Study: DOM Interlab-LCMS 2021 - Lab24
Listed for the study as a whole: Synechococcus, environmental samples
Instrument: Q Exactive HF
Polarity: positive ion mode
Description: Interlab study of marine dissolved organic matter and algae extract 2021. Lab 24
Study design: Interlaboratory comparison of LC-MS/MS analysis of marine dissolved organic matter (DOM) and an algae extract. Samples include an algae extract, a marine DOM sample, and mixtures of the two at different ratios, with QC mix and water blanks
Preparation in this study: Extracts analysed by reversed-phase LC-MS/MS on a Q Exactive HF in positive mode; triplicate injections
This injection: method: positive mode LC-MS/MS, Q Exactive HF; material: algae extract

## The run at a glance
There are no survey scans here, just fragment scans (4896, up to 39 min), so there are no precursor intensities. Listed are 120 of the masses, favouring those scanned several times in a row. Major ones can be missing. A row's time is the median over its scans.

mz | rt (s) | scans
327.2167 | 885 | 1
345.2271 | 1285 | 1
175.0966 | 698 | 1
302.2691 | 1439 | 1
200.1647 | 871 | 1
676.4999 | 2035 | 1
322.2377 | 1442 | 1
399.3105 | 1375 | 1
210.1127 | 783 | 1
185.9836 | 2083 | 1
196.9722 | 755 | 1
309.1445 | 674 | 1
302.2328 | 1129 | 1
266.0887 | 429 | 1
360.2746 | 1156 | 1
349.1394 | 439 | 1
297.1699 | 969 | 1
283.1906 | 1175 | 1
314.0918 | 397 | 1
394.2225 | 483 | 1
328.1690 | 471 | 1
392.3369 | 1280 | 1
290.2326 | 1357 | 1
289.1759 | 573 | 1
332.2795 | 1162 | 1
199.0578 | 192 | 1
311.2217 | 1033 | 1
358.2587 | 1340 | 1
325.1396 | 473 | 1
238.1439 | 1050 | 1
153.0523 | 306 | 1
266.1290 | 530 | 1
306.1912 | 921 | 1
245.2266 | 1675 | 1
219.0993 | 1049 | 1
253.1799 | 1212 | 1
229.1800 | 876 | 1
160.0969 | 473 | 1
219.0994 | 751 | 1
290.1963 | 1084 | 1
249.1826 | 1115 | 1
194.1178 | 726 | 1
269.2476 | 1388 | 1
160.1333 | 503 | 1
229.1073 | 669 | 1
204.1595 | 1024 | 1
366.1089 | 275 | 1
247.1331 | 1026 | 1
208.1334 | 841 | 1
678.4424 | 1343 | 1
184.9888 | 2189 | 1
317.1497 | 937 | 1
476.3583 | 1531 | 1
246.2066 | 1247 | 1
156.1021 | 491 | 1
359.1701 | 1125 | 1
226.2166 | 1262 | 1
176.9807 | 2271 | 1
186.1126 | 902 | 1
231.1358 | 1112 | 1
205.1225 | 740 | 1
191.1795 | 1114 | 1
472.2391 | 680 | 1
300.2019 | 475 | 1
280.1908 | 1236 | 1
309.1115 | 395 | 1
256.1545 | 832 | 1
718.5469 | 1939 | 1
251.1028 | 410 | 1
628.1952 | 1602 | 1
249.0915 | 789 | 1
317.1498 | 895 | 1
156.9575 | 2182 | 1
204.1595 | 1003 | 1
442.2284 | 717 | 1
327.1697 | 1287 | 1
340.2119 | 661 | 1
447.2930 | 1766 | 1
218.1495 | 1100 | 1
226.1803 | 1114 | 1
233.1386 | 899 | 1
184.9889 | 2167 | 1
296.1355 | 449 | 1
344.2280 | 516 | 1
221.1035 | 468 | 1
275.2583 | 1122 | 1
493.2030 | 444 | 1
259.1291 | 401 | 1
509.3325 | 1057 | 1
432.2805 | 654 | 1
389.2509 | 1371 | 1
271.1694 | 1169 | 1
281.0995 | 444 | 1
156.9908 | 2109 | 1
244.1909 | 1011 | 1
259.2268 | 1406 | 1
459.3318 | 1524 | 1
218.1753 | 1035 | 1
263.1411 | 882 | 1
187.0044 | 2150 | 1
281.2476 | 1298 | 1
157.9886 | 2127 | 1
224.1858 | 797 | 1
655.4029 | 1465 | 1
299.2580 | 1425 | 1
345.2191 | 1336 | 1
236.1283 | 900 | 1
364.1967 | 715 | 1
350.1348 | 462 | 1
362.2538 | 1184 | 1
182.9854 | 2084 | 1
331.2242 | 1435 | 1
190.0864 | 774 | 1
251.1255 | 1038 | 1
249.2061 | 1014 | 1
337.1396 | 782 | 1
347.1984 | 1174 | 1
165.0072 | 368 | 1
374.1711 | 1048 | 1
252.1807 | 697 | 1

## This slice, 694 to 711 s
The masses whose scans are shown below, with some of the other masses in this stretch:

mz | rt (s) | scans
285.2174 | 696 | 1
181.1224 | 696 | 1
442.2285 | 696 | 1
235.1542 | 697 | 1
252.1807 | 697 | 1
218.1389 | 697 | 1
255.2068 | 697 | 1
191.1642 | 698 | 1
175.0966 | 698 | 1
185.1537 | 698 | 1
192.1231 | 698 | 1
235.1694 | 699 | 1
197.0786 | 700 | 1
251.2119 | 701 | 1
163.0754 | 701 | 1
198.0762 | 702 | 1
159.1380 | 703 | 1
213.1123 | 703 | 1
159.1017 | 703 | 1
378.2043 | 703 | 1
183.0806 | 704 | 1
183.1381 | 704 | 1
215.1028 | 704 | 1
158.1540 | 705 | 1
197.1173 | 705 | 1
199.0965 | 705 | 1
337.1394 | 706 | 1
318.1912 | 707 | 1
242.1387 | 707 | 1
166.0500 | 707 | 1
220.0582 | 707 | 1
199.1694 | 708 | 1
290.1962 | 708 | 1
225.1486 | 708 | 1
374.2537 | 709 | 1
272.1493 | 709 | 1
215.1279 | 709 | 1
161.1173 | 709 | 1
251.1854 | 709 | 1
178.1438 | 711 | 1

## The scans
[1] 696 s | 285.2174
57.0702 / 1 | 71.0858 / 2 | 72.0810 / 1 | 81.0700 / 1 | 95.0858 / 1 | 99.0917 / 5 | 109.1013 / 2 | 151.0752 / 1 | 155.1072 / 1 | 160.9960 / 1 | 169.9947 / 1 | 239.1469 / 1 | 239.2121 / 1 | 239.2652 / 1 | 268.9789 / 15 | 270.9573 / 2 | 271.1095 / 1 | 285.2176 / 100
By mass alone: 155.1072 C9H15O2+, 109.1013 C8H13+, 99.0917 C5H11N2+, 95.0858 C7H11+, 81.0700 C6H9+, 72.0810 C4H10N+, 71.0858 C5H11+, 57.0702 C4H9+.

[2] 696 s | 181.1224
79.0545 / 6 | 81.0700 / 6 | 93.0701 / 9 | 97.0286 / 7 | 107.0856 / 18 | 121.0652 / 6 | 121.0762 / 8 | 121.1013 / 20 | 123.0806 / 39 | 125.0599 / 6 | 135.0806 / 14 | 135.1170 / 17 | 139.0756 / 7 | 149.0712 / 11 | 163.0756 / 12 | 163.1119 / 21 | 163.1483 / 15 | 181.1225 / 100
Ion formula C11H17O2+; adduct and structure open. (p = 1.00).
Assigned peaks: 79.0545 C6H7+ (loss of C5H10O2); 81.0700 C6H9+ (loss of C5H8O2); 93.0701 C7H9+ (loss of C4H8O2); 97.0286 C5H5O2+ (loss of C6H12); 107.0856 C8H11+ (loss of C3H6O2); 121.0652 C8H9O+ (loss of C3H8O); 123.0806 C8H11O+ (loss of C3H6O); 125.0599 C7H9O2+ (loss of C4H8); 135.0806 C9H11O+ (loss of C2H6O); 135.1170 C10H15+ (loss of CH2O2); 139.0756 C8H11O2+ (loss of C3H6); 163.1119 C11H15O+ (loss of H2O); 181.1225 precursor

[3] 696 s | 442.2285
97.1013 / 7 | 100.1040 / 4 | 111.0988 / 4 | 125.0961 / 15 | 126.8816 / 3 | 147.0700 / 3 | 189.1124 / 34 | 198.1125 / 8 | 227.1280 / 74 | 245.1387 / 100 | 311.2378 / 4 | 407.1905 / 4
A weak lead: MGMG 9:1;O2, C18H32O11, [M+NH4]+. (p = 0.77).
Assigned peaks: 97.1013 C7H13+; 125.0961 C8H13O+; 189.1124 C9H17O4+; 198.1125 C10H16NO3+; 227.1280 C12H19O4+; 245.1387 C12H21O5+ (loss of C6H15NO6); 407.1905 C18H31O10+ (loss of H2O + NH3)

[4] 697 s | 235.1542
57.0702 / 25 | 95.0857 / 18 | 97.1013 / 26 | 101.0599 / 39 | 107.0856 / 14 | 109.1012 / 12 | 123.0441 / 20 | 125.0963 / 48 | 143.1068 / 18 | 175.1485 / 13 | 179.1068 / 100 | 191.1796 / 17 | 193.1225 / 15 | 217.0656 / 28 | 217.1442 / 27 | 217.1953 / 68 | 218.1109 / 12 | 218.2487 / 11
Tentative composition C11H23O5+.

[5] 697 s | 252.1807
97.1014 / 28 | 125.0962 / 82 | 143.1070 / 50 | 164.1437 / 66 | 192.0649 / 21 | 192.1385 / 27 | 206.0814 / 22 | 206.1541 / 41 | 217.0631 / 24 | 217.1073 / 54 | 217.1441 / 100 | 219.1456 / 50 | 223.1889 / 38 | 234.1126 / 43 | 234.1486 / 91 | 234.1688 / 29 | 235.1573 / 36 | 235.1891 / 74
Tentative composition C11H26NO5+.

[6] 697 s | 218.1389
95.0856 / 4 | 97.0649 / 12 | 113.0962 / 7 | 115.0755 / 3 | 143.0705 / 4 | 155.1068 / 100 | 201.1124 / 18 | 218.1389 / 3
Ion formula C10H20NO4+; adduct and structure open. (p = 1.00).
Assigned peaks: 95.0856 C7H11+ (loss of C3H9NO4); 97.0649 C6H9O+ (loss of C4H11NO3); 113.0962 C7H13O+ (loss of C3H7NO3); 143.0705 C7H11O3+ (loss of C3H9NO); 155.1068 C9H15O2+ (loss of CH5NO2); 201.1124 C10H17O4+ (loss of NH3); 218.1389 precursor

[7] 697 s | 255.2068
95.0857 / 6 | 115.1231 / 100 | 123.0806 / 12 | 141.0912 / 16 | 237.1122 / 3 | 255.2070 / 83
Ion formula C14H27N2O2+; adduct and structure open. (p = 0.99).
Assigned peaks: 95.0857 C7H11+ (loss of C7H16N2O2); 115.1231 C6H15N2+ (loss of C8H12O2); 123.0806 C8H11O+ (loss of C6H16N2O); 141.0912 C8H13O2+ (loss of C6H14N2); 255.2070 precursor

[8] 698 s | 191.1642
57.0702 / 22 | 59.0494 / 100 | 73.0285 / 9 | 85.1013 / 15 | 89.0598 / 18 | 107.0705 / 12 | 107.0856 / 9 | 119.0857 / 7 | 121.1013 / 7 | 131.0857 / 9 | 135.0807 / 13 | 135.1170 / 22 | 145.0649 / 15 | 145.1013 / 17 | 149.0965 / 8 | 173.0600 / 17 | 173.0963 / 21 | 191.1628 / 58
By mass alone: 107.0705 C4H11O3+, 89.0598 C4H9O2+, 85.1013 C6H13+, 59.0494 C3H7O+, 57.0702 C4H9+. Possible markers: 89.0598 (polyethylene glycol unit). Candidate ion formulas, none certain: C10H23O3+, score 0.22.

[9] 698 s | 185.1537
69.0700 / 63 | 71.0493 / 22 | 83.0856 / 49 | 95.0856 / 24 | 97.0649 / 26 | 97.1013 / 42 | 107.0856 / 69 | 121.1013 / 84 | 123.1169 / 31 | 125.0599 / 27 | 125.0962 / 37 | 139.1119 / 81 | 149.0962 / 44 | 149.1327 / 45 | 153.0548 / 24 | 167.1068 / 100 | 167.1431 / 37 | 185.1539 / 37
Ion formula C11H21O2+; adduct and structure open. (p = 1.00).
Assigned peaks: 69.0700 C5H9+ (loss of C6H12O2); 71.0493 C4H7O+ (loss of C7H14O); 83.0856 C6H11+ (loss of C5H10O2); 95.0856 C7H11+ (loss of C4H10O2); 97.0649 C6H9O+ (loss of C5H12O); 97.1013 C7H13+ (loss of C4H8O2); 107.0856 C8H11+; 123.1169 C9H15+ (loss of C2H6O2); 125.0962 C8H13O+ (loss of C3H8O); 139.1119 C9H15O+ (loss of C2H6O); 149.1327 C11H17+ (loss of 2 H2O); 167.1431 C11H19O+ (loss of H2O); 185.1539 precursor

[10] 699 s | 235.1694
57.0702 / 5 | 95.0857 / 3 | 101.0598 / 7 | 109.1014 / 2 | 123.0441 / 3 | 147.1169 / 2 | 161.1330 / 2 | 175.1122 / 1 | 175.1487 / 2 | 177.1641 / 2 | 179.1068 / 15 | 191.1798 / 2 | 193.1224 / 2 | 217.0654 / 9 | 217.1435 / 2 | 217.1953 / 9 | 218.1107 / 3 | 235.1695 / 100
Likely formula C15H22O2 ([M+H]+, ion C15H23O2+). (p = 0.95).
Assigned peaks: 57.0702 C4H9+ (loss of C11H14O2); 95.0857 C7H11+ (loss of C8H12O2); 101.0598 C5H9O2+ (loss of C10H14); 109.1014 C8H13+ (loss of C7H10O2); 123.0441 C7H7O2+ (loss of C8H16); 147.1169 C11H15+ (loss of C4H8O2); 161.1330 C12H17+ (loss of C3H6O2); 175.1122 C12H15O+ (loss of C3H8O); 175.1487 C13H19+ (loss of C2H4O2); 177.1641 C13H21+ (loss of C2H2O2); 179.1068 C11H15O2+ (loss of C4H8); 191.1798 C14H23+ (loss of CO2); 193.1224 C12H17O2+ (loss of C3H6); 235.1695 precursor

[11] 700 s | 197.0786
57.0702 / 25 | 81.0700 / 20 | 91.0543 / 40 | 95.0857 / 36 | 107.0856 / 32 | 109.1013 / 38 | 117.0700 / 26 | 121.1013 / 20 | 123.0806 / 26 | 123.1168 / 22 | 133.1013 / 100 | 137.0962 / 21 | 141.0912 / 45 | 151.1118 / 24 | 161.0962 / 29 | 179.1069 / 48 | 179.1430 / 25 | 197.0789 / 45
Ion formula C8H14NaO4+; adduct and structure open. Another ion of the same compound would help confirm this.

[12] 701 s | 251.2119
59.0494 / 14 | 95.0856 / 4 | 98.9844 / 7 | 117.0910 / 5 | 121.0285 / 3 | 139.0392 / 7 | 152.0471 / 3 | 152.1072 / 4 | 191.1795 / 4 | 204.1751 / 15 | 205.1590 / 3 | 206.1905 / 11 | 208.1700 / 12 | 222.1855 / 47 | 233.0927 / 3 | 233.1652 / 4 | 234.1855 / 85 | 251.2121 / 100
Ion formula C15H27N2O+; adduct and structure open. (p = 0.95).
Assigned peaks: 59.0494 C3H7O+ (loss of C12H20N2); 95.0856 C7H11+ (loss of C8H16N2O); 152.1072 C9H14NO+ (loss of C6H13N); 191.1795 C14H23+ (loss of CH4N2O); 204.1751 C14H22N+ (loss of CH5NO); 205.1590 C14H21O+ (loss of CH6N2); 206.1905 C14H24N+ (loss of CH3NO); 208.1700 C13H22NO+ (loss of C2H5N); 222.1855 C14H24NO+ (loss of CH3N); 234.1855 C15H24NO+ (loss of NH3); 251.2121 precursor

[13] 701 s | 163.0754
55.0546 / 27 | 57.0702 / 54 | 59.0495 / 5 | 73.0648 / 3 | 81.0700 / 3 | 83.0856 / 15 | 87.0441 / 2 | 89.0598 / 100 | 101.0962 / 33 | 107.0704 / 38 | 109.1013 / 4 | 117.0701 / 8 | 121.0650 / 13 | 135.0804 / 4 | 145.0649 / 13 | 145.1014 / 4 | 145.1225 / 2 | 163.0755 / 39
Ion formula C10H11O2+; adduct and structure open.

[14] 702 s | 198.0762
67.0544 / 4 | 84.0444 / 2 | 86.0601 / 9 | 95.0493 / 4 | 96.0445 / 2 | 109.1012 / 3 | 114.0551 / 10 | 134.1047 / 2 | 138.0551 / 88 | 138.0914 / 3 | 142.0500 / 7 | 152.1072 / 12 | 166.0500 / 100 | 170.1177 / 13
Likely formula C9H11NO4 ([M+H]+, ion C9H12NO4+). (p = 0.88).
Assigned peaks: 67.0544 C5H7+ (loss of C4H5NO4); 86.0601 C4H8NO+ (loss of C5H4O3); 95.0493 C6H7O+ (loss of C3H5NO3); 114.0551 C5H8NO2+ (loss of C4H4O2); 138.0551 C7H8NO2+ (loss of C2H4O2); 142.0500 C6H8NO3+ (loss of C3H4O); 166.0500 C8H8NO3+ (loss of CH4O)

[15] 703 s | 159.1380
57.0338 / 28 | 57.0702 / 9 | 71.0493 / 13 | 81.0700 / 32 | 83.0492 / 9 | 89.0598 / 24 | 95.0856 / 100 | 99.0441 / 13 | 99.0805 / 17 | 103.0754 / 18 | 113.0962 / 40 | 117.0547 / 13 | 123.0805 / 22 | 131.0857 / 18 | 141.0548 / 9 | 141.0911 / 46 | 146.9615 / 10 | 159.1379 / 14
Likely formula C9H18O2 ([M+H]+, ion C9H19O2+). (p = 0.98).
Chance of each structure for C9H18O2 [M+H]+: 7-methyloctanoic acid, CC(C)CCCCCC(=O)O 3%; Perlargonic acid, CCCCCCCCC(=O)O 3%; 6-methyloctanoic acid, CCC(C)CCCCC(=O)O 3%; 4-Methyl-octanoic Acid, CCCCC(C)CCC(=O)O 3%; none of these 88%
Assigned peaks: 57.0338 C3H5O+ (loss of C6H14O); 57.0702 C4H9+ (loss of C5H10O2); 71.0493 C4H7O+ (loss of C5H12O); 81.0700 C6H9+; 83.0492 C5H7O+; 95.0856 C7H11+; 99.0805 C6H11O+ (loss of C3H8O); 103.0754 C5H11O2+ (loss of C4H8); 113.0962 C7H13O+ (loss of C2H6O); 159.1379 precursor

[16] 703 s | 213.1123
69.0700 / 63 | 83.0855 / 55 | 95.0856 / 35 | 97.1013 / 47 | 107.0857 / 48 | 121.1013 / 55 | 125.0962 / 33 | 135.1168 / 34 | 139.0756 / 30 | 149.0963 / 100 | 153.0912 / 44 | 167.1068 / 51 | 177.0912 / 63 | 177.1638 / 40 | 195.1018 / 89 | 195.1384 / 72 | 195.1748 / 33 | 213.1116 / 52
Likely formula C11H16O4 ([M+H]+, ion C11H17O4+). (p = 0.84).
Assigned peaks: 69.0700 C5H9+ (loss of C6H8O4); 83.0855 C6H11+ (loss of C5H6O4); 95.0856 C7H11+ (loss of C4H6O4); 97.1013 C7H13+ (loss of C4H4O4); 107.0857 C8H11+ (loss of C3H6O4); 125.0962 C8H13O+ (loss of C3H4O3); 135.1168 C10H15+ (loss of CH2O4); 139.0756 C8H11O2+ (loss of C3H6O2); 149.0963 C10H13O+ (loss of CH2O2 + H2O); 153.0912 C9H13O2+ (loss of C2H4O2); 167.1068 C10H15O2+ (loss of CH2O2); 177.0912 C11H13O2+ (loss of 2 H2O); 195.1018 C11H15O3+ (loss of H2O); 213.1116 precursor

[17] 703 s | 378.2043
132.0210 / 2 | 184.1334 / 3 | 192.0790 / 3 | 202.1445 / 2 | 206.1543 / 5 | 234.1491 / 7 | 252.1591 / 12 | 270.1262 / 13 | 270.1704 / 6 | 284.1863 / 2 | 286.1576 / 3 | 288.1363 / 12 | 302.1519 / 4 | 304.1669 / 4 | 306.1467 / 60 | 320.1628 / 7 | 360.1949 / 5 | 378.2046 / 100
Candidate ion formulas, none certain: C17H33NO6P+, score 0.69; C22H29NNaO3+, score 0.09. Top candidate: [M+H]+ of C17H32NO6P. If C17H33NO6P+: peaks explained: 360.1949 C17H31NO5P+, 320.1628 C14H27NO5P+, 306.1467 C13H25NO5P+, 304.1669 C14H27NO4P+, 302.1519 C14H25NO4P+, 288.1363 C13H23NO4P+, 286.1576 C14H25NO3P+, 252.1591 C14H22NO3+, 234.1491 C14H20NO2+, 206.1543 C13H20NO+, 192.0790 C7H15NO3P+, 184.1334 C10H18NO2+.

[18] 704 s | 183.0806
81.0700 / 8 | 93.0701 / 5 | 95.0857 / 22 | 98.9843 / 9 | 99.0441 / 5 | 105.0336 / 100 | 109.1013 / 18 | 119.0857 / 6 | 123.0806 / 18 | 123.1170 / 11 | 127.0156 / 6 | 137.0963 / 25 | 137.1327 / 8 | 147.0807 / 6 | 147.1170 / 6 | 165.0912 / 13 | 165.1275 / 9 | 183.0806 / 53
Tentatively Benzophenone, O=C(c1ccccc1)c1ccccc1 or a related isomer (C13H10O, [M+H]+).

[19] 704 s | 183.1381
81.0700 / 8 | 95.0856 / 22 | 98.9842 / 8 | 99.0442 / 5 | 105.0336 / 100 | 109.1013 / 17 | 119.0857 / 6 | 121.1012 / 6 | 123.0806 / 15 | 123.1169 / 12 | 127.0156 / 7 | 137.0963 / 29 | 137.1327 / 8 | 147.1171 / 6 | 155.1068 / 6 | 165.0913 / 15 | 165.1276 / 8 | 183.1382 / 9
Likely formula C11H18O2 ([M+H]+, ion C11H19O2+).

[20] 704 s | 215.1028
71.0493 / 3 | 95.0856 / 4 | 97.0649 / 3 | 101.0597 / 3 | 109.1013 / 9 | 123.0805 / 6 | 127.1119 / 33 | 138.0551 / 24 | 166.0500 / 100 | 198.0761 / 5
Appears at about the same time as scan 14, and the two masses fit one molecule, C9H11NO4, as [M+H]+ there and [M+NH4]+ here. The ion is then C9H15N2O4+.
Assigned peaks: 95.0856 C7H11+ (loss of C2H4N2O4); 109.1013 C8H13+ (loss of CH2N2O4); 123.0805 C8H11O+ (loss of CH4N2O3); 127.1119 C8H15O+ (loss of CN2O3); 138.0551 C7H8NO2+ (loss of C2H7NO2); 166.0500 C8H8NO3+; 198.0761 C9H12NO4+ (loss of NH3)

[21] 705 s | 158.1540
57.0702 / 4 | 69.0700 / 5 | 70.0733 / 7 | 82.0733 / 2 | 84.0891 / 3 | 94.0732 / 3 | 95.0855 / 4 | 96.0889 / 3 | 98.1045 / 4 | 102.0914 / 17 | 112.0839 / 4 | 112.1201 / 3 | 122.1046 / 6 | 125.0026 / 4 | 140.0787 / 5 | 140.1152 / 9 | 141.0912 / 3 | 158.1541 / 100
Likely formula C9H19NO ([M+H]+, ion C9H20NO+).

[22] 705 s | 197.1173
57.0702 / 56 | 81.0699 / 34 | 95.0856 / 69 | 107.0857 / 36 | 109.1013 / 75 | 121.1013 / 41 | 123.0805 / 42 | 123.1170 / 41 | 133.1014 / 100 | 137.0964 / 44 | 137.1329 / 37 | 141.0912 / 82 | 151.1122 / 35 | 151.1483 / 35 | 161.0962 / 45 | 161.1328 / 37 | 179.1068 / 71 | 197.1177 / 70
Likely formula C11H16O3 ([M+H]+, ion C11H17O3+). (p = 0.85).
Chance of each structure for C11H16O3 [M+H]+: Loliolide, CC1(C)CC(O)CC2(C)OC(=O)C=C12 13%; CC12COC3(C(=O)O)CC1CCC32C 5%; 3-heptylfuran-2,5-dione, CCCCCCCC1=CC(=O)OC1=O 3%; none of these 79%
Assigned peaks: 57.0702 C4H9+ (loss of C7H8O3); 81.0699 C6H9+ (loss of C5H8O3); 95.0856 C7H11+ (loss of C4H6O3); 107.0857 C8H11+ (loss of C3H6O3); 109.1013 C8H13+ (loss of C3H4O3); 123.0805 C8H11O+ (loss of C3H6O2); 123.1170 C9H15+ (loss of C2H2O3); 133.1014 C10H13+ (loss of CH2O2 + H2O); 137.0964 C9H13O+ (loss of C2H4O2); 141.0912 C8H13O2+ (loss of C3H4O); 151.1122 C10H15O+ (loss of CH2O2); 161.0962 C11H13O+ (loss of 2 H2O); 179.1068 C11H15O2+ (loss of H2O); 197.1177 precursor

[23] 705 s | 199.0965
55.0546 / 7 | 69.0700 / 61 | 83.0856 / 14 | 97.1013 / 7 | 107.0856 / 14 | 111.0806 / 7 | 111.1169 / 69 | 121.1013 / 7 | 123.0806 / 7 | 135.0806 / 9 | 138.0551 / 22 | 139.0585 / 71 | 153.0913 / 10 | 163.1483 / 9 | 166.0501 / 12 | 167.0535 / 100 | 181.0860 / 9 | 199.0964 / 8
Likely formula C10H14O4 ([M+H]+, ion C10H15O4+). Much of the strong signal is not assigned to this ion.

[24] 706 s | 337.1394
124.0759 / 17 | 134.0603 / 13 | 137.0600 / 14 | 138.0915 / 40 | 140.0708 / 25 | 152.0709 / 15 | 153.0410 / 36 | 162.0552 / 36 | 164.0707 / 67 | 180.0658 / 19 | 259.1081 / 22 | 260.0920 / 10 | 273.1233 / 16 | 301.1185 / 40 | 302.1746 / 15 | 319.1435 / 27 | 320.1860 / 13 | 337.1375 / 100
Precursor loses 2 H2O to 301.1185, CH2O2 + H2O to 273.1233, C8H13NO5 to 134.0603. By mass alone: 152.0709 C8H10NO2+, 140.0708 C7H10NO2+, 138.0915 C8H12NO+, 137.0600 C8H9O2+, 124.0759 C7H10NO+. Candidate ion formulas, none certain: C16H21N2O6+, score 0.31.

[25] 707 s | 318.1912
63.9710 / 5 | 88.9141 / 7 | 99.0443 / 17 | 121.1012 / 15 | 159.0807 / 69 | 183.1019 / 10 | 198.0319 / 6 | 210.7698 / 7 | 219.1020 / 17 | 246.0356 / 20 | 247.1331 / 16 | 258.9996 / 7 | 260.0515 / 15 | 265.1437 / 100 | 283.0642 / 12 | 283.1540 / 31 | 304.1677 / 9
Tentative composition C15H28NO6+. This spectrum alone may not be enough to confirm it. (p = 0.74).
Assigned peaks: 99.0443 C5H7O2+; 159.0807 C11H11O+; 183.1019 C10H15O3+ (loss of C5H13NO3); 219.1020 C13H15O3+; 247.1331 C15H19O3+; 265.1437 C15H21O4+ (loss of 2 H2O + NH3); 283.1540 C15H23O5+ (loss of H2O + NH3)

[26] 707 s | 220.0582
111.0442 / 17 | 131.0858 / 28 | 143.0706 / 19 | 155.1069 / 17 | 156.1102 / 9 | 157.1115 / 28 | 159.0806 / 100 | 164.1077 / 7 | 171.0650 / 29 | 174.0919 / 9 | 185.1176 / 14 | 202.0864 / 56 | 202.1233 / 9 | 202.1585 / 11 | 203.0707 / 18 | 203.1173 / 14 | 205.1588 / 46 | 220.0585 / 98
Ion formula C9H11NNaO4+; adduct and structure open. Another ion of the same compound would help confirm this.

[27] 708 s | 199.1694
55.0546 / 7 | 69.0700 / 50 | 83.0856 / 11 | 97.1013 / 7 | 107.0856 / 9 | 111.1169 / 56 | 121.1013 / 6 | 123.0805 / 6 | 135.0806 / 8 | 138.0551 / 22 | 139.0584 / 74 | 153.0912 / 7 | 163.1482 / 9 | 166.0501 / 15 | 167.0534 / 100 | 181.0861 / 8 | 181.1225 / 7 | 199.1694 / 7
Likely formula C12H22O2 ([M+H]+, ion C12H23O2+). Much of the strong signal is not assigned to this ion.

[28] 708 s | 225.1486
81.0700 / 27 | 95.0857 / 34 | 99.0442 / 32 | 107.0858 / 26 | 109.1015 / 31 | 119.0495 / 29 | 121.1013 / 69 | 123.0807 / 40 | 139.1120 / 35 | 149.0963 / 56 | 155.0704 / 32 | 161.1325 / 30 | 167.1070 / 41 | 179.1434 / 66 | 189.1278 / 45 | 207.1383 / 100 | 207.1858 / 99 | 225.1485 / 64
Likely formula C13H20O3 ([M+H]+, ion C13H21O3+). (p = 0.86).
Assigned peaks: 81.0700 C6H9+ (loss of C7H12O3); 95.0857 C7H11+ (loss of C6H10O3); 99.0442 C5H7O2+ (loss of C8H14O); 107.0858 C8H11+ (loss of C5H10O3); 109.1015 C8H13+ (loss of C5H8O3); 119.0495 C8H7O+; 123.0807 C8H11O+ (loss of C5H10O2); 139.1120 C9H15O+ (loss of C4H6O2); 149.0963 C10H13O+ (loss of C3H8O2); 155.0704 C8H11O3+ (loss of C5H10); 161.1325 C12H17+ (loss of CH2O2 + H2O); 167.1070 C10H15O2+ (loss of C3H6O); 179.1434 C12H19O+ (loss of CH2O2); 189.1278 C13H17O+ (loss of 2 H2O); 207.1383 C13H19O2+ (loss of H2O); 225.1485 precursor

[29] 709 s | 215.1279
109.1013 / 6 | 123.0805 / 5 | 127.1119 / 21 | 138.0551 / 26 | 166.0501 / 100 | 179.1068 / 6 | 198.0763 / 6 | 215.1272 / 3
Ion formula C11H19O4+; adduct and structure open. A better scan would help confirm this. Much of the strong signal is not assigned to this ion.

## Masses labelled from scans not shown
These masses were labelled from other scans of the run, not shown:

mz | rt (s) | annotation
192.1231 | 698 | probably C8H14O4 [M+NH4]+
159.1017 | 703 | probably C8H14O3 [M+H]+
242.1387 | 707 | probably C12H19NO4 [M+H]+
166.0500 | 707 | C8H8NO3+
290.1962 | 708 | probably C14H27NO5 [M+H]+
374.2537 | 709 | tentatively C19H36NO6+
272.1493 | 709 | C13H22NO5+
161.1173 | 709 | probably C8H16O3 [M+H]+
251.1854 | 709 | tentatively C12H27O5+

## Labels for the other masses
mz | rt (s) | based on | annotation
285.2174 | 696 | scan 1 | unassigned
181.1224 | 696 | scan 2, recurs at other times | C11H17O2+ (perhaps background, or a peak's tail)
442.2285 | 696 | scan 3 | tentatively MGMG 9:1;O2, C18H32O11 [M+NH4]+
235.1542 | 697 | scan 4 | tentatively C11H23O5+
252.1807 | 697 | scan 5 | tentatively C11H26NO5+
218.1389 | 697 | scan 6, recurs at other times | C10H20NO4+ (perhaps background, or a peak's tail)
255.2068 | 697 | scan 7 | C14H27N2O2+
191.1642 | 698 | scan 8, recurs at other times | unassigned (perhaps background, or a peak's tail)
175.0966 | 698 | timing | probably [M+H]+ of the molecule that gives 192.1231 (C8H14O4)
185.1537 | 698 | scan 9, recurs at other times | C11H21O2+ (perhaps background, or a peak's tail)
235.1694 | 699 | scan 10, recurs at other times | probably C15H22O2 [M+H]+ (perhaps background, or a peak's tail)
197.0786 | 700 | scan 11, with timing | probably [M+Na]+ of the molecule that gives 192.1231 (C8H14O4)
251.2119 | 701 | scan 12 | C15H27N2O+
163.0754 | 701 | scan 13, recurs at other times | probably C10H11O2+ (perhaps background, or a peak's tail)
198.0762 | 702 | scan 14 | probably C9H11NO4 [M+H]+
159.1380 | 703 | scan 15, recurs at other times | probably C9H18O2 [M+H]+ (perhaps background, or a peak's tail)
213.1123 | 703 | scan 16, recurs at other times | probably C11H16O4 [M+H]+ (perhaps background, or a peak's tail)
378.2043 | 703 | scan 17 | unassigned
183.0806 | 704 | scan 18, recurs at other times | tentatively Benzophenone or an isomer, C13H10O [M+H]+, usually a lab contaminant (perhaps background, or a peak's tail)
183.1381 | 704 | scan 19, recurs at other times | probably C11H18O2 [M+H]+ (perhaps background, or a peak's tail)
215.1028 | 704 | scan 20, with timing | probably [M+NH4]+ of the molecule that gives 198.0762 (C9H11NO4)
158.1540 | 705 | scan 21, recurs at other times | probably C9H19NO [M+H]+ (perhaps background, or a peak's tail)
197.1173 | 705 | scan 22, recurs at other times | probably C11H16O3 [M+H]+ (perhaps background, or a peak's tail)
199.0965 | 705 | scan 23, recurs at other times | probably C10H14O4 [M+H]+ (the spectrum may be mixed) (perhaps background, or a peak's tail)
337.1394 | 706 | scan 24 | unassigned
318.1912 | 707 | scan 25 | tentatively C15H28NO6+
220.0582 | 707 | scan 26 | probably C9H11NNaO4+
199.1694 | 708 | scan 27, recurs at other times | probably C12H22O2 [M+H]+ (the spectrum may be mixed) (perhaps background, or a peak's tail)
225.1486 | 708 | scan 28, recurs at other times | probably C13H20O3 [M+H]+ (perhaps background, or a peak's tail)
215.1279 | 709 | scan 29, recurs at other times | probably C11H19O4+ (the spectrum may be mixed) (perhaps background, or a peak's tail)
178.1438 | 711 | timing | probably [M+NH4]+ of the molecule that gives 161.1173 (C8H16O3)

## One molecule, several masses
- At 698 s, 3 masses probably come from one molecule, C8H14O4: 192.1231 [M+NH4]+, 175.0966 [M+H]+ and 197.0786 [M+Na]+.
- At 702 s, 2 masses probably come from one molecule, C9H11NO4: 198.0762 [M+H]+ and 215.1028 [M+NH4]+.
- At 709 s, 2 masses probably come from one molecule, C8H16O3: 161.1173 [M+H]+ and 178.1438 [M+NH4]+.